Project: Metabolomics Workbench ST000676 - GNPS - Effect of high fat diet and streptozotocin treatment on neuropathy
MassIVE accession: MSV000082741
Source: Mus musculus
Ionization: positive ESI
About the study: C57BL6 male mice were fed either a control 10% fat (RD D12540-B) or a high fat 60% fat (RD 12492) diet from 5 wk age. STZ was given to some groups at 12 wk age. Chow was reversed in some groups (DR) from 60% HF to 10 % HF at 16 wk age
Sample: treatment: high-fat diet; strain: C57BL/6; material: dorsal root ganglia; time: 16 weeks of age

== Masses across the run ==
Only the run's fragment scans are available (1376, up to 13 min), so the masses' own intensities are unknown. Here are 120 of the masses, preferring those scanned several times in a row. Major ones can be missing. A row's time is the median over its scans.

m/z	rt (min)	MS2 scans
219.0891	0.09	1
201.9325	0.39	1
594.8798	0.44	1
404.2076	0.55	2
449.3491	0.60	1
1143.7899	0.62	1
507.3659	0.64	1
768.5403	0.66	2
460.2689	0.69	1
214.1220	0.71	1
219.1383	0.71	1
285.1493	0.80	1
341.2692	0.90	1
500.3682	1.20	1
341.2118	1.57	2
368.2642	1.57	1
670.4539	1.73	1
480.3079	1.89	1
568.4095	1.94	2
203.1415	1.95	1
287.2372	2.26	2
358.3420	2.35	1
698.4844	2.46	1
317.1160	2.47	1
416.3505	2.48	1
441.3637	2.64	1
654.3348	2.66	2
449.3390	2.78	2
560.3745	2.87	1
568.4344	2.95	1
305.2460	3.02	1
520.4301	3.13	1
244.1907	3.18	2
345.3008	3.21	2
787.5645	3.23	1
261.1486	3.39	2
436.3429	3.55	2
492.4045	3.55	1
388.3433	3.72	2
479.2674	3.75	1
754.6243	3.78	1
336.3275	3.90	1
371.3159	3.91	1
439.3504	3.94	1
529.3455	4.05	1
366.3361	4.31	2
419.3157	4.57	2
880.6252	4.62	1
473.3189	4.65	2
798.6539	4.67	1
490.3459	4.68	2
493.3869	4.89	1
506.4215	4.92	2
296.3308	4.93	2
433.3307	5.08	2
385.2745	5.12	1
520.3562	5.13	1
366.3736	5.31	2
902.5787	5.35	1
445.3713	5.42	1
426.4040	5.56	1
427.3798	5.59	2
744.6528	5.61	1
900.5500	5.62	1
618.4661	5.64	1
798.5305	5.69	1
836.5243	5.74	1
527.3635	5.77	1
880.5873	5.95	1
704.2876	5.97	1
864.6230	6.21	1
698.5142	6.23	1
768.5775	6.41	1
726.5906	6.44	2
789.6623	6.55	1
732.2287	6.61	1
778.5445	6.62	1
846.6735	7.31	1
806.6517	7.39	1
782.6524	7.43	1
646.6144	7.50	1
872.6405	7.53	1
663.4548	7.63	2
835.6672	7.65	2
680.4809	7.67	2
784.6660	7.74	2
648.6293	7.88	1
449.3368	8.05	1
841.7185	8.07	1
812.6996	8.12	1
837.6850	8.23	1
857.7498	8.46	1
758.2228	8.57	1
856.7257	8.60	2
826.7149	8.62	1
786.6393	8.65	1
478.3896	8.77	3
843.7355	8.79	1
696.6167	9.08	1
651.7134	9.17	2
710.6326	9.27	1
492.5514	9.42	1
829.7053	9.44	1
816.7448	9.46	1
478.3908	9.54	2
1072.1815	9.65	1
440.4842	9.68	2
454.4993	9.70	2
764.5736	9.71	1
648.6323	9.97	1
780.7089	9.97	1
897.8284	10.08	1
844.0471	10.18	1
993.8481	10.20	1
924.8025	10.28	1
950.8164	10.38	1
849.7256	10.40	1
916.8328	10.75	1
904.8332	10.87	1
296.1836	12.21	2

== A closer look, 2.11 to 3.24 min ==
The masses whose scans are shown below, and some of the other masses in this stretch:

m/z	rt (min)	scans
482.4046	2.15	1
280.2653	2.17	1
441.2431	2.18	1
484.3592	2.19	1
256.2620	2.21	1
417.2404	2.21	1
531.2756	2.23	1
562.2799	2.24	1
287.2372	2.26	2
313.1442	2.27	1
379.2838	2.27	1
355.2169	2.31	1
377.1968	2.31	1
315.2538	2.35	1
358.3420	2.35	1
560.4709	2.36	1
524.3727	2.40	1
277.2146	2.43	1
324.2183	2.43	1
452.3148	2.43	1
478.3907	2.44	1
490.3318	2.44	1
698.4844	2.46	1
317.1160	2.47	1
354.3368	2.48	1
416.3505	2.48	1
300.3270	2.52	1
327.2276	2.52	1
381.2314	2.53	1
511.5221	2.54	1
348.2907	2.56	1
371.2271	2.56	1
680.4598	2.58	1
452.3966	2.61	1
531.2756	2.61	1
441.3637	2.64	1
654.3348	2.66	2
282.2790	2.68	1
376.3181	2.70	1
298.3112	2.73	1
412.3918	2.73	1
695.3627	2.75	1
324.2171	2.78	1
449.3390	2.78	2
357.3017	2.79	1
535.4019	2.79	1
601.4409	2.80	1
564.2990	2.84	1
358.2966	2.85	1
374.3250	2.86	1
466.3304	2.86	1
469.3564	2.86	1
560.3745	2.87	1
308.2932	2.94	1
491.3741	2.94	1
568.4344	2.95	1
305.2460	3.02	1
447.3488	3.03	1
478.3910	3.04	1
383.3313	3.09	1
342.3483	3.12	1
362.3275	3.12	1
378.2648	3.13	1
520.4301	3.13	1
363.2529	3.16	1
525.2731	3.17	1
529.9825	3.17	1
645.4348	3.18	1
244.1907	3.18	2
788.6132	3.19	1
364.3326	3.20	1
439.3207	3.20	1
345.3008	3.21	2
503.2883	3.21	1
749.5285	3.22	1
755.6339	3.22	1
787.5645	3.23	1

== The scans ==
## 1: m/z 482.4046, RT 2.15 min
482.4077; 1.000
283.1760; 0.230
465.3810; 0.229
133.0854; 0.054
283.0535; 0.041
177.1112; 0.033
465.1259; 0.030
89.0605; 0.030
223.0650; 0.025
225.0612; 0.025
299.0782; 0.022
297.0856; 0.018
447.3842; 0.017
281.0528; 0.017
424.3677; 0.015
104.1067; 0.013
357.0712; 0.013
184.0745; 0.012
C25H56NO7+; most likely C25H52O7 as [M+NH4]+. No structure assigned. Class: Organooxygen compounds.
Ranked candidates for C25H52O7 [M+NH4]+:
CCCCCCCCCCCCCOCCOCCOCCOCCOCCOCCO: 0.22
CCCCCCCCCCCC(C)OCCOCCOCCOCCOCCOCCO (in silico): 0.10
not listed: 0.68
Fragment ions:
283.1760 C12H27O7+
465.3810 C25H53O7+ (NH3 lost)
482.4077 precursor

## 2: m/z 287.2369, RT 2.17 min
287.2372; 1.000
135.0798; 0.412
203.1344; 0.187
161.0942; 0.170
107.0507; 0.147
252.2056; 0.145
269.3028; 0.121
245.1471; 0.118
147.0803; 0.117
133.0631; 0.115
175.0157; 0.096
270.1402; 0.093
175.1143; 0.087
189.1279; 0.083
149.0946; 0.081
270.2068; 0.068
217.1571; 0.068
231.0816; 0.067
Best ion formula, uncertain: C20H31O+.

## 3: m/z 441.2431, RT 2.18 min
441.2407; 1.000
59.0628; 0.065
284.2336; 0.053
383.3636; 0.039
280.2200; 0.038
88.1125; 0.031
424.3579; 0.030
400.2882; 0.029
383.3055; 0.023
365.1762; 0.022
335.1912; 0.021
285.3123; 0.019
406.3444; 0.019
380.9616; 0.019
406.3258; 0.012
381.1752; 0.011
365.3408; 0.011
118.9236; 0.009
Fragments with one fitting formula: 88.1125 C5H14N+.

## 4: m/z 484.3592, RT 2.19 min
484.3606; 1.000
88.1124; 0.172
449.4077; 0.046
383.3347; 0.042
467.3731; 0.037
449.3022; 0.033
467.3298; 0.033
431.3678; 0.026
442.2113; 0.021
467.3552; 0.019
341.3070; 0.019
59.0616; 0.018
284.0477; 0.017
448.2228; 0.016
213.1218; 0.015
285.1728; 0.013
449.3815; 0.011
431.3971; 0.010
Losses from the precursor: NH3 to 467.3298. Fragments with one fitting formula: 88.1124 C5H14N+.

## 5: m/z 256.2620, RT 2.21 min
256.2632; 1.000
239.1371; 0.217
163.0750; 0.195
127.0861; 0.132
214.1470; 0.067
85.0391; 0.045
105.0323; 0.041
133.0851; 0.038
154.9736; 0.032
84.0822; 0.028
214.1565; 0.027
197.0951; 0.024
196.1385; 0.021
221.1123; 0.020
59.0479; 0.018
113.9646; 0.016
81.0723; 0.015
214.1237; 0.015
Best ion formula, uncertain: C16H34NO+.

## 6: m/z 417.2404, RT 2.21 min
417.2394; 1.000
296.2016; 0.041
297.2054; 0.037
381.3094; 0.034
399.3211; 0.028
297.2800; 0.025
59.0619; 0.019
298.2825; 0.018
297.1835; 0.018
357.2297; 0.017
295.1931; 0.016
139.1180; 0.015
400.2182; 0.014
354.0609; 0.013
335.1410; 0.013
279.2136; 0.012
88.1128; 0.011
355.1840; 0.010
Best ion formula, uncertain: C23H38KO4+. This ion alone may not settle the call.

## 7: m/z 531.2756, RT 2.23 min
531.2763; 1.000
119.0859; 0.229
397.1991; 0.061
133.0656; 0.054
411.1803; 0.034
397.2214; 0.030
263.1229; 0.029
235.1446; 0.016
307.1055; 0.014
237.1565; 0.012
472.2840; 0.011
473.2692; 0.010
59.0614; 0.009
Best ion formula, uncertain: C33H39O6+. This ion alone may not settle the call.
Fragment ions:
119.0859 C9H11+
133.0656 C9H9O+
397.1991 C24H29O5+
411.1803 C24H27O6+
473.2692 C31H37O4+ (C2H2O2 lost)
531.2763 precursor

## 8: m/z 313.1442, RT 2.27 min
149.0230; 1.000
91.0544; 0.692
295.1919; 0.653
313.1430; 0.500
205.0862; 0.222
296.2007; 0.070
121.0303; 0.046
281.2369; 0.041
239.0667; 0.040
[M+H]+ of C19H20O4; probably Benzyl butyl phthalate, CCCCOC(=O)c1ccccc1C(=O)OCc1ccccc1 or a near isomer. Class: Benzene and substituted derivatives. A better scan would help confirm this.
Fragment ions:
91.0544 C7H7+
149.0230 C8H5O3+
205.0862 C12H13O3+
313.1430 precursor

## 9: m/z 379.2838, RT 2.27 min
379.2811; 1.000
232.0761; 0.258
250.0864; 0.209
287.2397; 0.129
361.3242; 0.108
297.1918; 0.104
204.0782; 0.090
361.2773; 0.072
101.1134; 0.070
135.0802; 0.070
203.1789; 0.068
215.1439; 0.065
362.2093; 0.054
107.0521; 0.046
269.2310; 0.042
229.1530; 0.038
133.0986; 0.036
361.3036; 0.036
C23H39O4+; most likely C23H38O4 as [M+H]+. No structure assigned.

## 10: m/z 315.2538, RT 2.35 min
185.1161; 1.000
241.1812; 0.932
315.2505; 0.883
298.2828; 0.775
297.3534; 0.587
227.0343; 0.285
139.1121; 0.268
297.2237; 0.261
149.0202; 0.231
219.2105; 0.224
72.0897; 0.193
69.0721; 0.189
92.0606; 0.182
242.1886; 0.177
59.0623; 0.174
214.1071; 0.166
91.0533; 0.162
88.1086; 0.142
[M+H]+ of C18H34O4; a weak lead is Dibutyl sebacate, CCCCOC(=O)CCCCCCCCC(=O)OCCCC or something close to it.

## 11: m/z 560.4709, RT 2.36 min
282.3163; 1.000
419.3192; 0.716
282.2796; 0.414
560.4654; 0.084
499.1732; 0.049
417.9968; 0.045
Tentative formulas, best first: C32H66NO4S+ 0.08.

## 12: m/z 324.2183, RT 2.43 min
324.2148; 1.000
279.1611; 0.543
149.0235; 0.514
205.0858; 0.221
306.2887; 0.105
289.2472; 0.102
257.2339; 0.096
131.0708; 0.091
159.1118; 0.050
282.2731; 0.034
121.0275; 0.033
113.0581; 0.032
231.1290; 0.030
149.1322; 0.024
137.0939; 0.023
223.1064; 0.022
Composition C18H30NO4+; not identified further. A better scan would help confirm this.

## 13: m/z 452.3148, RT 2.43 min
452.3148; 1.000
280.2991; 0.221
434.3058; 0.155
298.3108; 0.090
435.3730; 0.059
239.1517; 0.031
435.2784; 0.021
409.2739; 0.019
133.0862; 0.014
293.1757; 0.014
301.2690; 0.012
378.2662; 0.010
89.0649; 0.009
Tentatively the lipid LPE O-17:1 (C22H46NO6P, [M+H]+).
Fragment ions:
239.1517 C13H21NO3+•
280.2991 C19H38N+
298.3108 C19H40NO+
409.2739 C20H42O6P+ (C2H5N lost)
434.3058 C22H45NO5P+ (H2O lost)
452.3148 precursor

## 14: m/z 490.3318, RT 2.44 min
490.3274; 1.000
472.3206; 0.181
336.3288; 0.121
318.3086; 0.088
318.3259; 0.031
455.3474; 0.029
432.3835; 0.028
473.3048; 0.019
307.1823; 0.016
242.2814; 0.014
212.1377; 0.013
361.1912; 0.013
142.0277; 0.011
Losses from the precursor: NH3 to 473.3048, H2O to 472.3206.

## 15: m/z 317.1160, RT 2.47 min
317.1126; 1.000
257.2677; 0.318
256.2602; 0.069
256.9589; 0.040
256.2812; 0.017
Best ion formula, uncertain: C16H22KO4+. This ion alone may not settle the call.

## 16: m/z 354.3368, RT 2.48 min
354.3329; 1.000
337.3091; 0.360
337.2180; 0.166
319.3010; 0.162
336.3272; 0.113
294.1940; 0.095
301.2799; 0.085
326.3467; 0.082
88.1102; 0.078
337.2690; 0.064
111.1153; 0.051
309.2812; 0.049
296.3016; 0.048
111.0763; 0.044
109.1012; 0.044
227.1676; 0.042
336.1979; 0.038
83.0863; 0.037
Losses from the precursor: NH3 to 337.3091, H2O to 336.3272. Fragments with one fitting formula: 109.1012 C8H13+, 83.0863 C6H11+.

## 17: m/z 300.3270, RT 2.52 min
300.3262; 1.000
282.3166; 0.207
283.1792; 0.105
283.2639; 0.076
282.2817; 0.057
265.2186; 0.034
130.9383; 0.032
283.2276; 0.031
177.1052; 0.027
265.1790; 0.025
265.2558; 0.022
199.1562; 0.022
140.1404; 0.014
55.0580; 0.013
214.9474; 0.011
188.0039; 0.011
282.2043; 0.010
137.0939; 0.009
Best ion formula, uncertain: C19H42NO+.

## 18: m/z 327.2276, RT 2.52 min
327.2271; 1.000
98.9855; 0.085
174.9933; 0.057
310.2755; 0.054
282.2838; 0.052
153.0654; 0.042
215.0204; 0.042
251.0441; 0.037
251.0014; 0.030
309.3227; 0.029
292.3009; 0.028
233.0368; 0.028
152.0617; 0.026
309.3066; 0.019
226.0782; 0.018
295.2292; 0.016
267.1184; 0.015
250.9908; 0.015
Unknown.

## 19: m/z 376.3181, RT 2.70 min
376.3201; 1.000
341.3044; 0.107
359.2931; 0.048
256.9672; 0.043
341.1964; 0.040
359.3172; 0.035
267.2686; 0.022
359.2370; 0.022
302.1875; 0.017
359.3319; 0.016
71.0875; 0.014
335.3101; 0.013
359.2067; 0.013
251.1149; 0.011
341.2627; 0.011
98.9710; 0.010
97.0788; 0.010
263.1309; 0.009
Composition C22H43NNaO2+; not identified further. This ion alone may not settle the call.
Fragment ions:
267.2686 C18H35O+
359.2931 C22H40NaO2+ (NH3 lost)
376.3201 precursor

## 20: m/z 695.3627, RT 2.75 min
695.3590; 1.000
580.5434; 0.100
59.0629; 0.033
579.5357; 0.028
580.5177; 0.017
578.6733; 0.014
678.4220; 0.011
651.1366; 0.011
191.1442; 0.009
Best ion formula, uncertain: C35H57N2O8P2+. This ion alone may not settle the call.

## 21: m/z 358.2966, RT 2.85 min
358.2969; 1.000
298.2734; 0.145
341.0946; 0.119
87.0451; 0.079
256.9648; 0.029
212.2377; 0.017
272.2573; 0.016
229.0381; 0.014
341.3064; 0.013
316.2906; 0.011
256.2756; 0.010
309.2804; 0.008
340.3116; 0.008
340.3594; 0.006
Composition C20H40NO4+; not identified further.
Fragment ions:
87.0451 C4H7O2+
212.2377 C14H30N+
272.2573 C16H34NO2+ (C4H6O2 lost)
298.2734 C18H36NO2+ (C2H4O2 lost)
358.2969 precursor

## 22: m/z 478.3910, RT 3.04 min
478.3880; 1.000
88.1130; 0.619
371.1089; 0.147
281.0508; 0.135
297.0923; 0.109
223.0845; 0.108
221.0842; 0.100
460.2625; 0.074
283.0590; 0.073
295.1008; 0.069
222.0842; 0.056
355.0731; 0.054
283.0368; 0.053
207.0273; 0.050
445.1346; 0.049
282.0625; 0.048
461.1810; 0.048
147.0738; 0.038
Best ion formula, uncertain: C29H52NO4+.

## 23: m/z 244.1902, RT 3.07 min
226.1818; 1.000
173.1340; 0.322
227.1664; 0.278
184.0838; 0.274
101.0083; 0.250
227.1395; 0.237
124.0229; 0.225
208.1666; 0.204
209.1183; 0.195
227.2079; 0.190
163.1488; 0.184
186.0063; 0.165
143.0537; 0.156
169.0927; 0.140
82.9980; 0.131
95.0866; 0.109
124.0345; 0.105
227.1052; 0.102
Fragments with one fitting formula: 95.0866 C7H11+.

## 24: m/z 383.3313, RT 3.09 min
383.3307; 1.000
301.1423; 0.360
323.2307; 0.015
Best ion formula, uncertain: C27H43O+. The call may need more than this one scan.

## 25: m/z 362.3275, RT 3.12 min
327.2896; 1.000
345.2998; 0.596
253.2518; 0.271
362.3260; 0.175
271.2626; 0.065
Likely the lipid MG 17:0 (C20H40O4, [M+NH4]+).
Fragment ions:
253.2518 C17H33O+
271.2626 C17H35O2+ (C3H9NO2 lost)
327.2896 C20H39O3+ (H2O + NH3 lost)
345.2998 C20H41O4+ (NH3 lost)
362.3260 precursor

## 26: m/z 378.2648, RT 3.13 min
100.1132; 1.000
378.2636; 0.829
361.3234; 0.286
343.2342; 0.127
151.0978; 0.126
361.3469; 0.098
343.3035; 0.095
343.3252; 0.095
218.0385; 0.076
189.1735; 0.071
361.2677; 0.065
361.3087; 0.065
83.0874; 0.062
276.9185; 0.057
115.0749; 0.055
Best ion formula, uncertain: C22H36NO4+. A better scan would help confirm this.
Ranked candidates for C22H35NO4 [M+H]+:
CCCCCCCCOC(=O)c1ccccc1C(=O)OCCN(CC)CC: 0.13
not listed: 0.87
Fragment ions:
100.1132 C6H14N+
115.0749 C6H11O2+
378.2636 precursor

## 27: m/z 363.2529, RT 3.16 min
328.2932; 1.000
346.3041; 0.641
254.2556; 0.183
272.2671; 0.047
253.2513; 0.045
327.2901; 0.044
Best ion formula, uncertain: C22H35O4+. Some main peaks are unassigned, so the spectrum may be mixed.

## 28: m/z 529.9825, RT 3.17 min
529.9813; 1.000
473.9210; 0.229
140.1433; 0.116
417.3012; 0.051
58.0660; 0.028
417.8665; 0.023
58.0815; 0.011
Losses from the precursor: C4H8 to 473.9210. Fragments with one fitting formula: 140.1433 C9H18N+, 58.0660 C3H8N+.

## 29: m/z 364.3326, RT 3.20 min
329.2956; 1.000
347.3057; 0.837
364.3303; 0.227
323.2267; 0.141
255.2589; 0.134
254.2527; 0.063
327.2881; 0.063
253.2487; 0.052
Losses from the precursor: NH3 to 347.3057, H2O + NH3 to 329.2956. Tentative formulas, best first: C22H42N3O+ 0.95. If right, neutral C22H41N3O, [M+H]+. Under C22H42N3O+: assigned product ions: 347.3057 C22H39N2O+, 329.2956 C22H37N2+.

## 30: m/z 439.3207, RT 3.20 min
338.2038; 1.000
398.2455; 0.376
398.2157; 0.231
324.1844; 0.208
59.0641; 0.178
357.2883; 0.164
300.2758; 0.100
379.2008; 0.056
Best ion formula, uncertain: C27H44NaO3+. This ion alone may not settle the call.

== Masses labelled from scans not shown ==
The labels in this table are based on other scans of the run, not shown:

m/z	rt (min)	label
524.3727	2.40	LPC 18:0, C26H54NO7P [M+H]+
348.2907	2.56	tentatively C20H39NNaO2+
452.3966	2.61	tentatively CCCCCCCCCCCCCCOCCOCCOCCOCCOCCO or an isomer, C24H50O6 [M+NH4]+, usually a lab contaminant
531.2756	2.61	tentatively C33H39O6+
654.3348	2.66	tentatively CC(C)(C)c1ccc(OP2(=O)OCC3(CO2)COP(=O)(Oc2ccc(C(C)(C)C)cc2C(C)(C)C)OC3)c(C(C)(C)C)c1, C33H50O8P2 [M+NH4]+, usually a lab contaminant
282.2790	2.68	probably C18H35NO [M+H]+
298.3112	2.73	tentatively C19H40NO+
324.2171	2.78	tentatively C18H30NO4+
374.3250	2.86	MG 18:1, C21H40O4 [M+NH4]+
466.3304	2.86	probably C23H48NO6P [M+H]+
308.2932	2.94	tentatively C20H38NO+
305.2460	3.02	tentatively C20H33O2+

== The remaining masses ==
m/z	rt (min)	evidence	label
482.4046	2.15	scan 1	probably C25H52O7 [M+NH4]+
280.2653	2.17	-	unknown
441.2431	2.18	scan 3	unknown
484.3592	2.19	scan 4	unknown
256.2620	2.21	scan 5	tentatively C16H34NO+
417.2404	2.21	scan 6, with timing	probably [M+K]+ of the molecule that gives 379.2838 (C23H38O4)
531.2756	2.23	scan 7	tentatively C33H39O6+
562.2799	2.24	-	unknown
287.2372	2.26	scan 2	tentatively C20H31O+
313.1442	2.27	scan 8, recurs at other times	likely Benzyl butyl phthalate or an isomer, C19H20O4 [M+H]+, usually a lab contaminant (perhaps background, or a peak's tail)
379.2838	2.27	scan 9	probably C23H38O4 [M+H]+
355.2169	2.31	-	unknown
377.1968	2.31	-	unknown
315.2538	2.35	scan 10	tentatively Dibutyl sebacate or an isomer, C18H34O4 [M+H]+, usually a lab contaminant
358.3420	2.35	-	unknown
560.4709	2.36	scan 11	unknown
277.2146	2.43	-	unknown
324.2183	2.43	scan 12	probably C18H30NO4+
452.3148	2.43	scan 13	tentatively LPE O-17:1, C22H46NO6P [M+H]+
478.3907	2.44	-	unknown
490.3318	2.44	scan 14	unknown
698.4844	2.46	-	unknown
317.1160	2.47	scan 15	tentatively C16H22KO4+
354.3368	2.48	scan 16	unknown
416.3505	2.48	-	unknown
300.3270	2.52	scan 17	tentatively C19H42NO+
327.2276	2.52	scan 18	unknown
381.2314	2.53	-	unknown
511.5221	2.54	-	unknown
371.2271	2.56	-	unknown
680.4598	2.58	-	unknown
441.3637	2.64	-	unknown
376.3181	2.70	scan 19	probably C22H43NNaO2+
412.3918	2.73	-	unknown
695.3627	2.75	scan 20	tentatively C35H57N2O8P2+
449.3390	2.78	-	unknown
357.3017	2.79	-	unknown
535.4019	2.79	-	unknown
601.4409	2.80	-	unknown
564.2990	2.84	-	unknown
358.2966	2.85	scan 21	C20H40NO4+
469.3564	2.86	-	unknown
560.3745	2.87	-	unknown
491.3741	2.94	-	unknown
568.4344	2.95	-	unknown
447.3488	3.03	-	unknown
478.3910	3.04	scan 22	tentatively C29H52NO4+
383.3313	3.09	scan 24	tentatively C27H43O+
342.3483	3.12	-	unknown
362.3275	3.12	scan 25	likely MG 17:0, C20H40O4 [M+NH4]+
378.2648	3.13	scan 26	tentatively C22H36NO4+
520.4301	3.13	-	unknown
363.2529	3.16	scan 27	tentatively C22H35O4+ (the spectrum may be mixed)
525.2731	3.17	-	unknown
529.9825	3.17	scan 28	unknown
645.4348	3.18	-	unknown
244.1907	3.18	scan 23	unknown
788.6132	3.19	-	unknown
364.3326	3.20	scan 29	unknown
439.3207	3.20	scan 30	tentatively C27H44NaO3+
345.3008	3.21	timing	probably [M+H]+ of the molecule that gives 362.3275 (likely MG 17:0)
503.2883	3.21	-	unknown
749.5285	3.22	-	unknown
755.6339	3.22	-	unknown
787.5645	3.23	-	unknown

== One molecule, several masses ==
- At 2.27 min, 2 masses probably come from one molecule, C23H38O4: 379.2838 [M+H]+ and 417.2404 [M+K]+.
- At 3.12 min, 2 masses probably come from one molecule, likely MG 17:0 (C20H40O4): 362.3275 [M+NH4]+ and 345.3008 [M+H]+.